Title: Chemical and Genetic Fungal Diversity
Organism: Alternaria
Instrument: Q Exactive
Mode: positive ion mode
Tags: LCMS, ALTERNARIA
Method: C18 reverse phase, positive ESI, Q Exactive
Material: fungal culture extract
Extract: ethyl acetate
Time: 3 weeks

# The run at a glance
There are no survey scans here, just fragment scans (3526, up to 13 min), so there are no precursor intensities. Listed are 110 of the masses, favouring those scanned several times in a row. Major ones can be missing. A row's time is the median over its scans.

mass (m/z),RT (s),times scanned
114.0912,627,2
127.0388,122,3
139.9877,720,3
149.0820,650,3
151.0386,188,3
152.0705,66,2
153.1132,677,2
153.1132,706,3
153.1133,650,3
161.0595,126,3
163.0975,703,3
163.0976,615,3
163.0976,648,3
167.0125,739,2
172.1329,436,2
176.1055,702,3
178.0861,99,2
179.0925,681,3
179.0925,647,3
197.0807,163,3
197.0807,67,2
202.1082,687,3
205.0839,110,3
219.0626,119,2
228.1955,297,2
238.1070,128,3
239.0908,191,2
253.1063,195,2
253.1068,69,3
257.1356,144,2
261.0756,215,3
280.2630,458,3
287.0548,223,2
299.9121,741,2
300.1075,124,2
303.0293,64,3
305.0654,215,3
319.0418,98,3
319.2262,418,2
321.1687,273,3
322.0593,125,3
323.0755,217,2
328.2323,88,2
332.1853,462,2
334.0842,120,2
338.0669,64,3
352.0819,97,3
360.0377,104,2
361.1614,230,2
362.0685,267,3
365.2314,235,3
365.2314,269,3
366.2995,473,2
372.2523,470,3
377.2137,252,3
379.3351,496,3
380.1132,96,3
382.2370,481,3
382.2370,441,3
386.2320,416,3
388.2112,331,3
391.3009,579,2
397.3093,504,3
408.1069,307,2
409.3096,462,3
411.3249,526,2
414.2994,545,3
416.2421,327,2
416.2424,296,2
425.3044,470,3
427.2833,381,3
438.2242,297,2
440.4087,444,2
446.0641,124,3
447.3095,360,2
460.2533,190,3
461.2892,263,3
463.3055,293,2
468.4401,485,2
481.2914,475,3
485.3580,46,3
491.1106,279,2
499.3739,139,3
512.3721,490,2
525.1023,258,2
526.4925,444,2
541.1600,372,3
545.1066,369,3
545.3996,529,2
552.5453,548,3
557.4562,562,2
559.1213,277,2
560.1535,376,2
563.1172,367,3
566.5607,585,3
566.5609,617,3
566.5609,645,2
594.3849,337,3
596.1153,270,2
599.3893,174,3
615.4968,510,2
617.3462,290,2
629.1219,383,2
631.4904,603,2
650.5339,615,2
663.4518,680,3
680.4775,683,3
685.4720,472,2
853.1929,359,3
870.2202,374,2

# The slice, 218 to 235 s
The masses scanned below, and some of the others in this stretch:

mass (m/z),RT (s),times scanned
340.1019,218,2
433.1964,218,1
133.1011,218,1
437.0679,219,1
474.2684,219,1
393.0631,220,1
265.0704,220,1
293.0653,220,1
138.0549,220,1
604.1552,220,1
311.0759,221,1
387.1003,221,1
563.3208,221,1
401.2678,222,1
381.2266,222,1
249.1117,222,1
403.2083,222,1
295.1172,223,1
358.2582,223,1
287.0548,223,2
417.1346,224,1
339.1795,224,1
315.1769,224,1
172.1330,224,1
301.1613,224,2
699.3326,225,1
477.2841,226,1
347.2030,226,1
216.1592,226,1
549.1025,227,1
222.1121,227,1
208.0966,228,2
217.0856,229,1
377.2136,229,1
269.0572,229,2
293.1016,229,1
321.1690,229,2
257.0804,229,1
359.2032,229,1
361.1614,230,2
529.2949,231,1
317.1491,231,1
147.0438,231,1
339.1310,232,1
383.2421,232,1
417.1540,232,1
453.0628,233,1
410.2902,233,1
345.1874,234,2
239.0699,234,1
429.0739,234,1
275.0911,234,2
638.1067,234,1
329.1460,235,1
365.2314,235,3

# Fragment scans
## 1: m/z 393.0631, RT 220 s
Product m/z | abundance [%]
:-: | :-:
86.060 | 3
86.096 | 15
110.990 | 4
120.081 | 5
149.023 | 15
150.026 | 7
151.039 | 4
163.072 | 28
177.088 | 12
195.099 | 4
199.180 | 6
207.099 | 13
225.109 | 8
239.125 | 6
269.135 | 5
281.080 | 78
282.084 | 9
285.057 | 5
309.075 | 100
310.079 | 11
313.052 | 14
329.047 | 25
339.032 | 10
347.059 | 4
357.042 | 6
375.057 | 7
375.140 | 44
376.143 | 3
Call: Mass differences fit CH2O2 + H2O to 329.047. Low-mass fragments fit 86.096 C5H12N+.

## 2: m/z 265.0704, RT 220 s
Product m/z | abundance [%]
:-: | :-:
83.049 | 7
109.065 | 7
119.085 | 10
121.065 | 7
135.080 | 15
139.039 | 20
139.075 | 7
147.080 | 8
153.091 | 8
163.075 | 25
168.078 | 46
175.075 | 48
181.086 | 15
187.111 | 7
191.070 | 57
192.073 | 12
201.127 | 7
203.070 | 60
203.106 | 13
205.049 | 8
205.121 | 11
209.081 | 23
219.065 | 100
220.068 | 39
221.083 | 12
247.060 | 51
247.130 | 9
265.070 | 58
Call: Ion formula C13H13O6+; adduct and structure open.
Assigned peaks: 265.070 precursor; 247.060 C13H11O5+ (H2O lost); 219.065 C12H11O4+ (CH2O2 lost); 209.081 C11H13O4+ (C2O2 lost); 205.049 C11H9O4+ (C2H4O2 lost); 203.070 C12H11O3+ (CH2O3 lost); 191.070 C11H11O3+ (C2H2O3 lost); 181.086 C10H13O3+ (C3O3 lost); 175.075 C11H11O2+ (C2H2O4 lost); 163.075 C10H11O2+ (C3H2O4 lost); 147.080 C10H11O+ (C3H2O5 lost); 139.039 C7H7O3+ (C6H6O3 lost); 135.080 C9H11O+ (C4H2O5 lost); 121.065 C8H9O+ (C5H4O5 lost); 119.085 C9H11+ (C4H2O6 lost); 109.065 C7H9O+ (C6H4O5 lost); 83.049 C5H7O+ (C8H6O5 lost)

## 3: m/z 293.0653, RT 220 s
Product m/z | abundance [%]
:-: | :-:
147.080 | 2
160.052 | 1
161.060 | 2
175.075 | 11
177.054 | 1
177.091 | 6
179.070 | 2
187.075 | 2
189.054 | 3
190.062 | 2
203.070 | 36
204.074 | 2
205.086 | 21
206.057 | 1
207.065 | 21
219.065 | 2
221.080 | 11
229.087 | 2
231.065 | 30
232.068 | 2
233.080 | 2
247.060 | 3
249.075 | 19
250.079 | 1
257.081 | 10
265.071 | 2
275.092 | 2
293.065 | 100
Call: Tentative composition C14H13O7+.
Assigned peaks: 293.065 precursor; 265.071 C13H13O6+ (CO lost); 249.075 C13H13O5+ (CO2 lost); 247.060 C13H11O5+ (CH2O2 lost); 231.065 C13H11O4+ (CH2O3 lost); 221.080 C12H13O4+ (C2O3 lost); 219.065 C12H11O4+ (C2H2O3 lost); 207.065 C11H11O4+ (C3H2O3 lost); 205.086 C12H13O3+ (C2O4 lost); 203.070 C12H11O3+ (C2H2O4 lost); 189.054 C11H9O3+ (C3H4O4 lost); 187.075 C12H11O2+ (C2H2O5 lost); 179.070 C10H11O3+ (C4H2O4 lost); 177.091 C11H13O2+ (C3O5 lost); 177.054 C10H9O3+ (C4H4O4 lost); 175.075 C11H11O2+ (C3H2O5 lost); 161.060 C10H9O2+ (C4H4O5 lost); 147.080 C10H11O+ (C4H2O6 lost)

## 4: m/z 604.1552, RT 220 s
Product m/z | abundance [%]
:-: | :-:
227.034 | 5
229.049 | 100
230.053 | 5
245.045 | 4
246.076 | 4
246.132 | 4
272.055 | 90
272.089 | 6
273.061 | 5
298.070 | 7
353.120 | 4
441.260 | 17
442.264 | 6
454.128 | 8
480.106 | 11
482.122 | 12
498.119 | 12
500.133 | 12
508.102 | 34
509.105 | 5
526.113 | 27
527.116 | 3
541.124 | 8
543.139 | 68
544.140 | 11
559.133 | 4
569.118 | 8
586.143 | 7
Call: Formula candidates: C30H26N3O11+ 0.13.

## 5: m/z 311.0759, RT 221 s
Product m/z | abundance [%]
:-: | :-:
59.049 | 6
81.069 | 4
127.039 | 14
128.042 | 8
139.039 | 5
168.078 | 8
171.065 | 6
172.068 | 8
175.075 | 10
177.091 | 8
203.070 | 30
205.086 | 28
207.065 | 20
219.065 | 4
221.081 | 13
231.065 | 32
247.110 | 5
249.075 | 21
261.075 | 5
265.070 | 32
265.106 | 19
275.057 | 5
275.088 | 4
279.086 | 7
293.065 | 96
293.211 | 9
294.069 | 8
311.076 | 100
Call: Likely formula C14H14O8 ([M+H]+, ion C14H15O8+).
Assigned peaks: 311.076 precursor; 293.065 C14H13O7+ (H2O lost); 265.070 C13H13O6+ (CH2O2 lost); 249.075 C13H13O5+ (CH2O3 lost); 231.065 C13H11O4+ (CH4O4 lost); 221.081 C12H13O4+ (C2H2O4 lost); 219.065 C12H11O4+ (C2H4O4 lost); 207.065 C11H11O4+ (C3H4O4 lost); 205.086 C12H13O3+ (C2H2O5 lost); 203.070 C12H11O3+ (C2H4O5 lost); 177.091 C11H13O2+ (C3H2O6 lost); 175.075 C11H11O2+ (C3H4O6 lost); 171.065 C8H11O4+ (C6H4O4 lost); 139.039 C7H7O3+ (C7H8O5 lost); 127.039 C6H7O3+ (C8H8O5 lost); 81.069 C6H9+; 59.049 C3H7O+

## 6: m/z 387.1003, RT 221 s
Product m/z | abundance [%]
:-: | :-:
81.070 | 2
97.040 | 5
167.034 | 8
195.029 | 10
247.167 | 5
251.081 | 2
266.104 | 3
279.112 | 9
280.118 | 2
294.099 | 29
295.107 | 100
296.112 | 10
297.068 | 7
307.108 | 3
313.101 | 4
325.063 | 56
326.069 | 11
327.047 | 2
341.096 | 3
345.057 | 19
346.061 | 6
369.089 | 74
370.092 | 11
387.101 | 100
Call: Formula C19H18N2O5S ([M+H]+), rings plus double bonds: 12. No structure assigned.
Assigned peaks: 387.101 precursor; 369.089 C19H17N2O4S+ (H2O lost); 325.063 C17H13N2O3S+ (C2H6O2 lost); 297.068 C16H13N2O2S+ (C3H6O3 lost); 295.107 C17H15N2O3+ (C2H4O2S lost); 294.099 C17H14N2O3+•; 279.112 C17H15N2O2+ (C2H4O3S lost); 195.029 C9H7O5+ (C10H12N2S lost); 167.034 C8H7O4+; 97.040 C4H5N2O+

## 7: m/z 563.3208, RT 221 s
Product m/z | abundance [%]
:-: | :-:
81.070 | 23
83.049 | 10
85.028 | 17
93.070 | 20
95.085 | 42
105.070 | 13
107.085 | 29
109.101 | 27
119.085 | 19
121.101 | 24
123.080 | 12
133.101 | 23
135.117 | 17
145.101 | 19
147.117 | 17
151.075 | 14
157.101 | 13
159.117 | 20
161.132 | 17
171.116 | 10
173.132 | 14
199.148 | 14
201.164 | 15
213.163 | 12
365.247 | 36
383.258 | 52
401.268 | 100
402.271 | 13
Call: Likely formula C31H46O9 ([M+H]+, ion C31H47O9+).
Assigned peaks: 401.268 C25H37O4+ (C6H10O5 lost); 383.258 C25H35O3+ (C6H12O6 lost); 365.247 C25H33O2+ (C6H14O7 lost); 213.163 C16H21+; 201.164 C15H21+; 199.148 C15H19+; 173.132 C13H17+; 171.116 C13H15+; 161.132 C12H17+; 159.117 C12H15+; 157.101 C12H13+; 151.075 C9H11O2+; 147.117 C11H15+; 145.101 C11H13+; 135.117 C10H15+; 133.101 C10H13+; 123.080 C8H11O+; 121.101 C9H13+; 119.085 C9H11+; 109.101 C8H13+; 107.085 C8H11+; 105.070 C8H9+; 95.085 C7H11+; 93.070 C7H9+; 85.028 C4H5O2+; 83.049 C5H7O+; 81.070 C6H9+

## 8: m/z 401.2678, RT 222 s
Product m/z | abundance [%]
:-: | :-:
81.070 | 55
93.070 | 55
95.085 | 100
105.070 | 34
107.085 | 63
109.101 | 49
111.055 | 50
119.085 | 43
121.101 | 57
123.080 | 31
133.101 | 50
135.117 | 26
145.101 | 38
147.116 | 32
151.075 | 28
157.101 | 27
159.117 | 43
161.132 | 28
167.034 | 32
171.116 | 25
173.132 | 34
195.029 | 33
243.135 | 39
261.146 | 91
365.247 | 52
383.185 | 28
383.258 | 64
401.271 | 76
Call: Ion formula C25H37O4+; adduct and structure open.
Assigned peaks: 401.271 precursor; 383.258 C25H35O3+ (H2O lost); 365.247 C25H33O2+ (2 H2O lost); 173.132 C13H17+; 171.116 C13H15+; 167.034 C8H7O4+; 161.132 C12H17+; 159.117 C12H15+; 157.101 C12H13+; 151.075 C9H11O2+; 147.116 C11H15+; 145.101 C11H13+; 135.117 C10H15+; 133.101 C10H13+; 123.080 C8H11O+; 121.101 C9H13+; 119.085 C9H11+; 109.101 C8H13+; 107.085 C8H11+; 105.070 C8H9+; 95.085 C7H11+; 93.070 C7H9+; 81.070 C6H9+

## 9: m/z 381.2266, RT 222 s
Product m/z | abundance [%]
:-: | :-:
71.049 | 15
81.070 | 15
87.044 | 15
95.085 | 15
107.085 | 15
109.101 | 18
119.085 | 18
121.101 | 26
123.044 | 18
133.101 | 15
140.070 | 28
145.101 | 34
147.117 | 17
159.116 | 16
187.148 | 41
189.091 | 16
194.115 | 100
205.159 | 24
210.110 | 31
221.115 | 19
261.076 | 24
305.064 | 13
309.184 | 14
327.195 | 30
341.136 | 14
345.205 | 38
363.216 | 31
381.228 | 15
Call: Tentative composition C21H33O6+.
Assigned peaks: 381.228 precursor; 363.216 C21H31O5+ (H2O lost); 345.205 C21H29O4+ (2 H2O lost); 327.195 C21H27O3+ (3 H2O lost); 309.184 C21H25O2+; 205.159 C14H21O+ (C7H12O5 lost); 189.091 C12H13O2+ (C9H20O4 lost); 187.148 C14H19+ (C7H14O6 lost); 159.116 C12H15+; 147.117 C11H15+; 145.101 C11H13+; 133.101 C10H13+; 123.044 C7H7O2+; 121.101 C9H13+; 119.085 C9H11+; 109.101 C8H13+; 107.085 C8H11+; 95.085 C7H11+; 87.044 C4H7O2+; 81.070 C6H9+; 71.049 C4H7O+

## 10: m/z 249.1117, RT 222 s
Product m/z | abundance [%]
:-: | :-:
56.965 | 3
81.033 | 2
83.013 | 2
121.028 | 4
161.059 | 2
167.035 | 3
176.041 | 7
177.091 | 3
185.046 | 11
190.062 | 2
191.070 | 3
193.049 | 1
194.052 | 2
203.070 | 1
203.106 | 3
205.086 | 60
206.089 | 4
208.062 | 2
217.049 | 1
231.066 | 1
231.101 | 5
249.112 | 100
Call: Likely formula C14H16O4 ([M+H]+, ion C14H17O4+).
Assigned peaks: 249.112 precursor; 231.101 C14H15O3+ (H2O lost); 205.086 C12H13O3+ (C2H4O lost); 203.106 C13H15O2+ (CH2O2 lost); 191.070 C11H11O3+ (C3H6O lost); 177.091 C11H13O2+ (C3H4O2 lost); 121.028 C7H5O2+ (C7H12O2 lost)

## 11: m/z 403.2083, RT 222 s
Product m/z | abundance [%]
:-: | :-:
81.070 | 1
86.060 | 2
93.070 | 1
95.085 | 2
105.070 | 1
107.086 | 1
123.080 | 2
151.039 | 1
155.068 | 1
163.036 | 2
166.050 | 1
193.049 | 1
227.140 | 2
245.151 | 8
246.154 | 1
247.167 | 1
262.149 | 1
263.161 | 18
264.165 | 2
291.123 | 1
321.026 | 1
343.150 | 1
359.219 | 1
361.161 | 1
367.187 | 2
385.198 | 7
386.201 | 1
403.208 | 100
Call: Likely formula C21H32O6 ([M+Na]+, ion C21H32NaO6+).
Assigned peaks: 403.208 precursor; 385.198 C21H30NaO5+ (H2O lost); 359.219 C20H32NaO4+ (CO2 lost); 263.161 C14H24NaO3+ (C7H8O3 lost); 247.167 C14H24NaO2+ (C7H8O4 lost); 245.151 C14H22NaO2+ (C7H10O4 lost); 227.140 C14H20NaO+ (C7H12O5 lost); 193.049 C10H9O4+; 163.036 C7H8NaO3+; 123.080 C8H11O+; 95.085 C7H11+; 81.070 C6H9+

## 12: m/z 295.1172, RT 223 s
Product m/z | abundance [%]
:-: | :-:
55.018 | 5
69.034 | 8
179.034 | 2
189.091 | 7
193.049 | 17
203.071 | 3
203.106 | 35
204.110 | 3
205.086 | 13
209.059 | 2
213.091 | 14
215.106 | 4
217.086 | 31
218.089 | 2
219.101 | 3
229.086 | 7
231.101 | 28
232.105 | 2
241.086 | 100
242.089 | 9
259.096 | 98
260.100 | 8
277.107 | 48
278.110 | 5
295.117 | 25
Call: Ion formula C15H19O6+; adduct and structure open.
Assigned peaks: 295.117 precursor; 277.107 C15H17O5+ (H2O lost); 259.096 C15H15O4+ (2 H2O lost); 241.086 C15H13O3+ (3 H2O lost); 231.101 C14H15O3+ (CH2O2 + H2O lost); 229.086 C14H13O3+; 217.086 C13H13O3+ (C2H6O3 lost); 215.106 C14H15O2+ (CH4O4 lost); 213.091 C14H13O2+; 205.086 C12H13O3+ (C3H6O3 lost); 203.106 C13H15O2+ (C2H4O4 lost); 193.049 C10H9O4+ (C5H10O2 lost); 189.091 C12H13O2+ (C3H6O4 lost); 69.034 C4H5O+; 55.018 C3H3O+

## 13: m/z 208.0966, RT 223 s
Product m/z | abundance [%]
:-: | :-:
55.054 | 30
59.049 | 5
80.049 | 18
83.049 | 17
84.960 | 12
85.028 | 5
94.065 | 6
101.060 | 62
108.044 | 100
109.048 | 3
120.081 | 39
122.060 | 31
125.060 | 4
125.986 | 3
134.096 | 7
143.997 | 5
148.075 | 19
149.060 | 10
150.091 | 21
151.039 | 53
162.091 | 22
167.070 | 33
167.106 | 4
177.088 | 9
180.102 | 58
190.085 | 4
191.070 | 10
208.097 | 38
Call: Ion formula C11H14NO3+; adduct and structure open.
Structure candidates, most likely first: 0.06 5-[2-formyl-5-(hydroxymethyl)pyrrol-1-yl]pentanoic acid, O=Cc1ccc(CO)n1CCCCC(=O)O as [M+H-H2O]+ (in silico); 0.06 CC(C)C1C(=O)OCc2ccc(C=O)n21 as [M+H]+; 0.03 CC(CC(=O)O)Cn1c(C=O)ccc1CO as [M+H-H2O]+ (in silico); 0.85 something else
Assigned peaks: 208.097 precursor; 191.070 C11H11O3+ (NH3 lost); 180.102 C10H14NO2+ (CO lost); 167.070 C9H11O3+ (C2H3N lost); 162.091 C10H12NO+ (CH2O2 lost); 151.039 C8H7O3+ (C3H7N lost); 150.091 C9H12NO+ (C2H2O2 lost); 149.060 C9H9O2+ (C2H5NO lost); 148.075 C9H10NO+ (C2H4O2 lost); 134.096 C9H12N+ (C2H2O3 lost); 125.060 C7H9O2+ (C4H5NO lost); 122.060 C7H8NO+ (C4H6O2 lost); 120.081 C8H10N+ (C3H4O3 lost); 108.044 C6H6NO+ (C5H8O2 lost); 101.060 C5H9O2+ (C6H5NO lost); 94.065 C6H8N+ (C5H6O3 lost); 85.028 C4H5O2+ (C7H9NO lost); 83.049 C5H7O+ (C6H7NO2 lost); 80.049 C5H6N+ (C6H8O3 lost); 59.049 C3H7O+ (C8H7NO2 lost); 55.054 C4H7+ (C7H7NO3 lost)

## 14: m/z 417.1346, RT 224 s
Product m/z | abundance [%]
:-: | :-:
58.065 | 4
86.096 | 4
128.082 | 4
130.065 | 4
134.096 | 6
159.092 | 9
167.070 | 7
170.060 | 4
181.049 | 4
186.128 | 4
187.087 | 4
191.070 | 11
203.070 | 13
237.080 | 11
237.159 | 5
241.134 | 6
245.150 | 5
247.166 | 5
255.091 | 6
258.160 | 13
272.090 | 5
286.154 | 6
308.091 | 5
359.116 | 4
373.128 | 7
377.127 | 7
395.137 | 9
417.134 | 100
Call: Low-mass fragments fit 167.070 C9H11O3+, 159.092 C10H11N2+, 134.096 C9H12N+, 130.065 C9H8N+, 128.082 C5H10N3O+, 86.096 C5H12N+, 58.065 C3H8N+. Often a marker: 159.092 (tryptophan immonium), 130.065 (indole methylene), 86.096 (leucine or isoleucine immonium); isomers are possible.

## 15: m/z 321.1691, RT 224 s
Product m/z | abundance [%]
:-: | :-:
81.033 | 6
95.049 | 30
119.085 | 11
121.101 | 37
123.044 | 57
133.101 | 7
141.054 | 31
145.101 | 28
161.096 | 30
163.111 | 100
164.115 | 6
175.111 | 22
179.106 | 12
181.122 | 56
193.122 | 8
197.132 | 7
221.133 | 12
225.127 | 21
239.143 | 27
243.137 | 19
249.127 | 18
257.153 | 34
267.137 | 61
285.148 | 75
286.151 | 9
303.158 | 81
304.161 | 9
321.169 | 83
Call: Ion formula C18H25O5+; adduct and structure open.
Assigned peaks: 321.169 precursor; 303.158 C18H23O4+ (H2O lost); 285.148 C18H21O3+ (2 H2O lost); 267.137 C18H19O2+ (3 H2O lost); 257.153 C17H21O2+ (CH2O2 + H2O lost); 249.127 C18H17O+; 243.137 C16H19O2+ (C2H6O3 lost); 239.143 C17H19O+; 225.127 C16H17O+; 221.133 C17H17+; 197.132 C15H17+ (C3H8O5 lost); 193.122 C12H17O2+ (C6H8O3 lost); 181.122 C11H17O2+ (C7H8O3 lost); 179.106 C11H15O2+ (C7H10O3 lost); 175.111 C12H15O+ (C6H10O4 lost); 163.111 C11H15O+ (C7H10O4 lost); 161.096 C11H13O+ (C7H12O4 lost); 145.101 C11H13+ (C7H12O5 lost); 141.054 C7H9O3+ (C11H16O2 lost); 133.101 C10H13+ (C8H12O5 lost); 123.044 C7H7O2+ (C11H18O3 lost); 121.101 C9H13+; 119.085 C9H11+; 95.049 C6H7O+; 81.033 C5H5O+

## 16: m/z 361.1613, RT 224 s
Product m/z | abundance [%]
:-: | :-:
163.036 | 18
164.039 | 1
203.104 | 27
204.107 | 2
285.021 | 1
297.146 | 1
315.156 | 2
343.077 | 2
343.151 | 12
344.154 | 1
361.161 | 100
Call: Likely formula C18H26O6 ([M+Na]+, ion C18H26NaO6+).
Assigned peaks: 361.161 precursor; 343.151 C18H24NaO5+ (H2O lost); 315.156 C17H24NaO4+ (CH2O2 lost); 203.104 C11H16NaO2+ (C7H10O4 lost); 163.036 C7H8NaO3+ (C11H18O3 lost)

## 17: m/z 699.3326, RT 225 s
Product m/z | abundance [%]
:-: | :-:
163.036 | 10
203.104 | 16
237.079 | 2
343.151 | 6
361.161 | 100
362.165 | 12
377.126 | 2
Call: Appears at about the same time as scan 16, and the two masses fit one molecule, C18H26O6, as [M+Na]+ there and [2M+Na]+ here. So this ion is probably C36H52NaO12+.
Assigned peaks: 361.161 C18H26NaO6+; 343.151 C18H24NaO5+; 203.104 C11H16NaO2+; 163.036 C7H8NaO3+

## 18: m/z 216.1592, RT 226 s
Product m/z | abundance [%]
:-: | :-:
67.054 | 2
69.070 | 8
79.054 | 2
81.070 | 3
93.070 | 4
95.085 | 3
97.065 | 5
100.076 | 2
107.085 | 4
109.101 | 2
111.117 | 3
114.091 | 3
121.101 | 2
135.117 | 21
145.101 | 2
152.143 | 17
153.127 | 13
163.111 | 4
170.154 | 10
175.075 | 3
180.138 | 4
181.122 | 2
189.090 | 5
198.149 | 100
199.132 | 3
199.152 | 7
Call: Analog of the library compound (CCCC(C)CC(CN)CC(=O)O); mass difference +27.9949, +CO. That gives C11H21NO3 ([M+H]+). Treat the relationship as a lead only.
Assigned peaks: 199.132 C11H19O3+ (NH3 lost); 198.149 C11H20NO2+ (H2O lost); 181.122 C11H17O2+ (H2O + NH3 lost); 180.138 C11H18NO+ (2 H2O lost); 170.154 C10H20NO+ (CH2O2 lost); 163.111 C11H15O+ (2 H2O + NH3 lost); 153.127 C10H17O+ (CH5NO2 lost); 152.143 C10H18N+ (CH2O2 + H2O lost); 135.117 C10H15+; 111.117 C8H15+ (C3H7NO3 lost); 109.101 C8H13+ (C3H9NO3 lost); 107.085 C8H11+; 100.076 C5H10NO+ (C6H12O2 lost); 97.065 C6H9O+ (C5H13NO2 lost); 95.085 C7H11+ (C4H11NO3 lost); 93.070 C7H9+; 81.070 C6H9+ (C5H13NO3 lost); 79.054 C6H7+; 69.070 C5H9+ (C6H13NO3 lost); 67.054 C5H7+ (C6H15NO3 lost)

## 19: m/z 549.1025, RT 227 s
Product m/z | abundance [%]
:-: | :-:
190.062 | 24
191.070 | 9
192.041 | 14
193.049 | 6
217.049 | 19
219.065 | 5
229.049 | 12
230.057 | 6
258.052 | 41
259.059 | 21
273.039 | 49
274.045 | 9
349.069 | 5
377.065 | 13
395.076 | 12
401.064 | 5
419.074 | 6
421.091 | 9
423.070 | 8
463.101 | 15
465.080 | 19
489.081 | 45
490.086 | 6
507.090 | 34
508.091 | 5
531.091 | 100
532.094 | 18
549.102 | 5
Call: Tentatively O=C1CC(CO)Oc2cc3c(-c4c(=O)cc(O)c5c(O)c6c(O)cc(CO)oc6cc45)c(O)cc(O)c3c(O)c21 (C28H20O12, [M+H]+).
Structure candidates for C28H20O12 [M+H]+, most likely first: 0.65 O=C1CC(CO)Oc2cc3c(-c4c(=O)cc(O)c5c(O)c6c(O)cc(CO)oc6cc45)c(O)cc(O)c3c(O)c21; 0.35 something else
Assigned peaks: 549.102 precursor; 531.091 C28H19O11+ (H2O lost); 489.081 C26H17O10+ (C2H4O2 lost); 465.080 C24H17O10+ (C4H4O2 lost); 463.101 C25H19O9+ (C3H2O3 lost); 423.070 C22H15O9+ (C6H6O3 lost); 421.091 C23H17O8+ (C5H4O4 lost); 419.074 C23H15O8+ (C5H6O4 lost); 401.064 C23H13O7+ (C5H8O5 lost); 395.076 C21H15O8+ (C7H6O4 lost); 377.065 C21H13O7+ (C7H8O5 lost); 273.039 C14H9O6+; 259.059 C14H11O5+; 258.052 C14H10O5+•; 229.049 C13H9O4+; 219.065 C12H11O4+; 217.049 C12H9O4+; 193.049 C10H9O4+; 192.041 C10H8O4+•; 191.070 C11H11O3+; 190.062 C11H10O3+•

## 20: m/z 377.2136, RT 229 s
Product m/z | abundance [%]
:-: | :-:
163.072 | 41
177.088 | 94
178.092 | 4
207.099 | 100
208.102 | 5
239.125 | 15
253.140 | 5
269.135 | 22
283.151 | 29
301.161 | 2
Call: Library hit: COCN(CO)c1nc(N(COC)COC)nc(N(COC)COC)n1; C14H28N6O6; [M+H]+.
Assigned peaks: 301.161 C11H21N6O4+ (C3H8O2 lost); 283.151 C11H19N6O3+; 207.099 C8H11N6O+; 177.088 C7H9N6+; 163.072 C6H7N6+

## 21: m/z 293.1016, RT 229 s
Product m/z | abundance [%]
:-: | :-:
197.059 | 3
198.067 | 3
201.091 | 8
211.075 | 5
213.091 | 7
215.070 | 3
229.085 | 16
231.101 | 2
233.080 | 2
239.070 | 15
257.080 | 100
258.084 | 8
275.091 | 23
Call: C15H16O6, seen as [M+H]+. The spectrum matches Altenuene, O(C)c1cc(O)c2c(c1)C1=CC(O)C(O)CC1(C)OC2=O (MSI level 2). Belongs to Organoheterocyclic compounds > Benzopyrans.
Assigned peaks: 275.091 C15H15O5+ (H2O lost); 257.080 C15H13O4+ (2 H2O lost); 239.070 C15H11O3+ (3 H2O lost); 231.101 C14H15O3+ (CH2O3 lost); 229.085 C14H13O3+ (CH2O2 + H2O lost); 215.070 C13H11O3+ (C2H6O3 lost); 213.091 C14H13O2+ (CH4O4 lost); 211.075 C14H11O2+; 201.091 C13H13O2+ (C2H4O4 lost); 197.059 C13H9O2+

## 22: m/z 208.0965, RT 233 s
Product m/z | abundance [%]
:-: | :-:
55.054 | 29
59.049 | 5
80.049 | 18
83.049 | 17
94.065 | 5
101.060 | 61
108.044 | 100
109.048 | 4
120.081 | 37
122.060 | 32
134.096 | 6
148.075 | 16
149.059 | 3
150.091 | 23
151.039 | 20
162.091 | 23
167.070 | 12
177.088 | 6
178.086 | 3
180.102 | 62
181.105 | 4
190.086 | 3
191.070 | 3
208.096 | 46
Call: Ion formula C11H14NO3+; adduct and structure open.
Structure candidates, most likely first: 0.06 5-[2-formyl-5-(hydroxymethyl)pyrrol-1-yl]pentanoic acid, O=Cc1ccc(CO)n1CCCCC(=O)O as [M+H-H2O]+ (in silico); 0.06 CC(C)C1C(=O)OCc2ccc(C=O)n21 as [M+H]+; 0.03 CC(CC(=O)O)Cn1c(C=O)ccc1CO as [M+H-H2O]+ (in silico); 0.85 something else
Assigned peaks: 208.096 precursor; 180.102 C10H14NO2+ (CO lost); 167.070 C9H11O3+ (C2H3N lost); 162.091 C10H12NO+ (CH2O2 lost); 151.039 C8H7O3+ (C3H7N lost); 150.091 C9H12NO+ (C2H2O2 lost); 148.075 C9H10NO+ (C2H4O2 lost); 134.096 C9H12N+ (C2H2O3 lost); 122.060 C7H8NO+ (C4H6O2 lost); 120.081 C8H10N+ (C3H4O3 lost); 108.044 C6H6NO+ (C5H8O2 lost); 101.060 C5H9O2+ (C6H5NO lost); 94.065 C6H8N+ (C5H6O3 lost); 83.049 C5H7O+ (C6H7NO2 lost); 80.049 C5H6N+ (C6H8O3 lost); 59.049 C3H7O+ (C8H7NO2 lost); 55.054 C4H7+ (C7H7NO3 lost)

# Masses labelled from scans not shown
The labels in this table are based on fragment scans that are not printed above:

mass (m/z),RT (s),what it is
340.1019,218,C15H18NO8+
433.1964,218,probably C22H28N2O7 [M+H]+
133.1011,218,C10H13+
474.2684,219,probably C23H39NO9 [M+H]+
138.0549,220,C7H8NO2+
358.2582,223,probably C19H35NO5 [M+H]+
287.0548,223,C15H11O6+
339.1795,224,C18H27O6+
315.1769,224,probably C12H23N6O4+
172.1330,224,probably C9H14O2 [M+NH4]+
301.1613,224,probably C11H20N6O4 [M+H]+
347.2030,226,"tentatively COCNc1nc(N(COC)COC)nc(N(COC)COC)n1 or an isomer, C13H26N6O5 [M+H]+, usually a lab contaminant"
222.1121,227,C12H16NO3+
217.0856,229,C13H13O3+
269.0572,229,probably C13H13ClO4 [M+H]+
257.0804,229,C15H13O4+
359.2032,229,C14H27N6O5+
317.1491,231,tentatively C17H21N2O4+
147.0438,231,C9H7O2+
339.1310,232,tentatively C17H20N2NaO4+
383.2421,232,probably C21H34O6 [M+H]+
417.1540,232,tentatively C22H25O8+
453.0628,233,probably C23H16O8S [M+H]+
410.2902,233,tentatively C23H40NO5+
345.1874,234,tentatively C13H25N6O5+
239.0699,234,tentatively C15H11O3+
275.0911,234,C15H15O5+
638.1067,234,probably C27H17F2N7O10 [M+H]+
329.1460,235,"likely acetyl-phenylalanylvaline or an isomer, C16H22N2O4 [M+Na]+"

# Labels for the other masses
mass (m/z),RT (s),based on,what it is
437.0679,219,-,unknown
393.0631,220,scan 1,unknown
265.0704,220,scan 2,C13H13O6+
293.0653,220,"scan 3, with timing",probably [M+H-H2O]+ of the molecule that gives 311.0759 (C14H14O8)
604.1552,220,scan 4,unknown
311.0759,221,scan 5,probably C14H14O8 [M+H]+
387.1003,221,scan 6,probably C19H18N2O5S [M+H]+
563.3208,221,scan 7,probably C31H46O9 [M+H]+
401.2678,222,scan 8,C25H37O4+
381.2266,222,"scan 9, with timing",probably [M+H]+ of the molecule that gives 403.2083 (C21H32O6)
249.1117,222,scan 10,probably C14H16O4 [M+H]+
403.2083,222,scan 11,probably C21H32O6 [M+Na]+
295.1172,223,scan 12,C15H19O6+
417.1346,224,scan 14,unknown
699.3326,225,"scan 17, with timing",probably [2M+Na]+ of the molecule that gives 361.1614 (C18H26O6)
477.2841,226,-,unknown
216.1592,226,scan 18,probably C11H21NO3 [M+H]+
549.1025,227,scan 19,"tentatively O=C1CC(CO)Oc2cc3c(-c4c(=O)cc(O)c5c(O)c6c(O)cc(CO)oc6cc45)c(O)cc(O)c3c(O)c21, C28H20O12 [M+H]+"
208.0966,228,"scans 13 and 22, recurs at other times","C11H14NO3+ (perhaps background, or a peak's tail)"
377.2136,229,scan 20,"putatively COCN(CO)c1nc(N(COC)COC)nc(N(COC)COC)n1, C14H28N6O6 [M+H]+, usually a lab contaminant"
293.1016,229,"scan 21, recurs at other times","putatively Altenuene, C15H16O6 [M+H]+ (perhaps background, or a peak's tail)"
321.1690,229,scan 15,C18H25O5+
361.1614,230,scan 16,probably C18H26O6 [M+Na]+
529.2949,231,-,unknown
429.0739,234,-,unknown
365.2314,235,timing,probably [M+H-H2O]+ of the molecule that gives 383.2421 (C21H34O6)

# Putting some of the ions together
- At 221 s, 2 masses probably come from one molecule, C14H14O8: 311.0759 [M+H]+ and 293.0653 [M+H-H2O]+.
- At 222 s, 2 masses probably come from one molecule, C21H32O6: 403.2083 [M+Na]+ and 381.2266 [M+H]+.
- At 230 s, 2 masses probably come from one molecule, C18H26O6: 361.1614 [M+Na]+ and 699.3326 [2M+Na]+.
- At 232 s, 2 masses probably come from one molecule, C21H34O6: 383.2421 [M+H]+ and 365.2314 [M+H-H2O]+.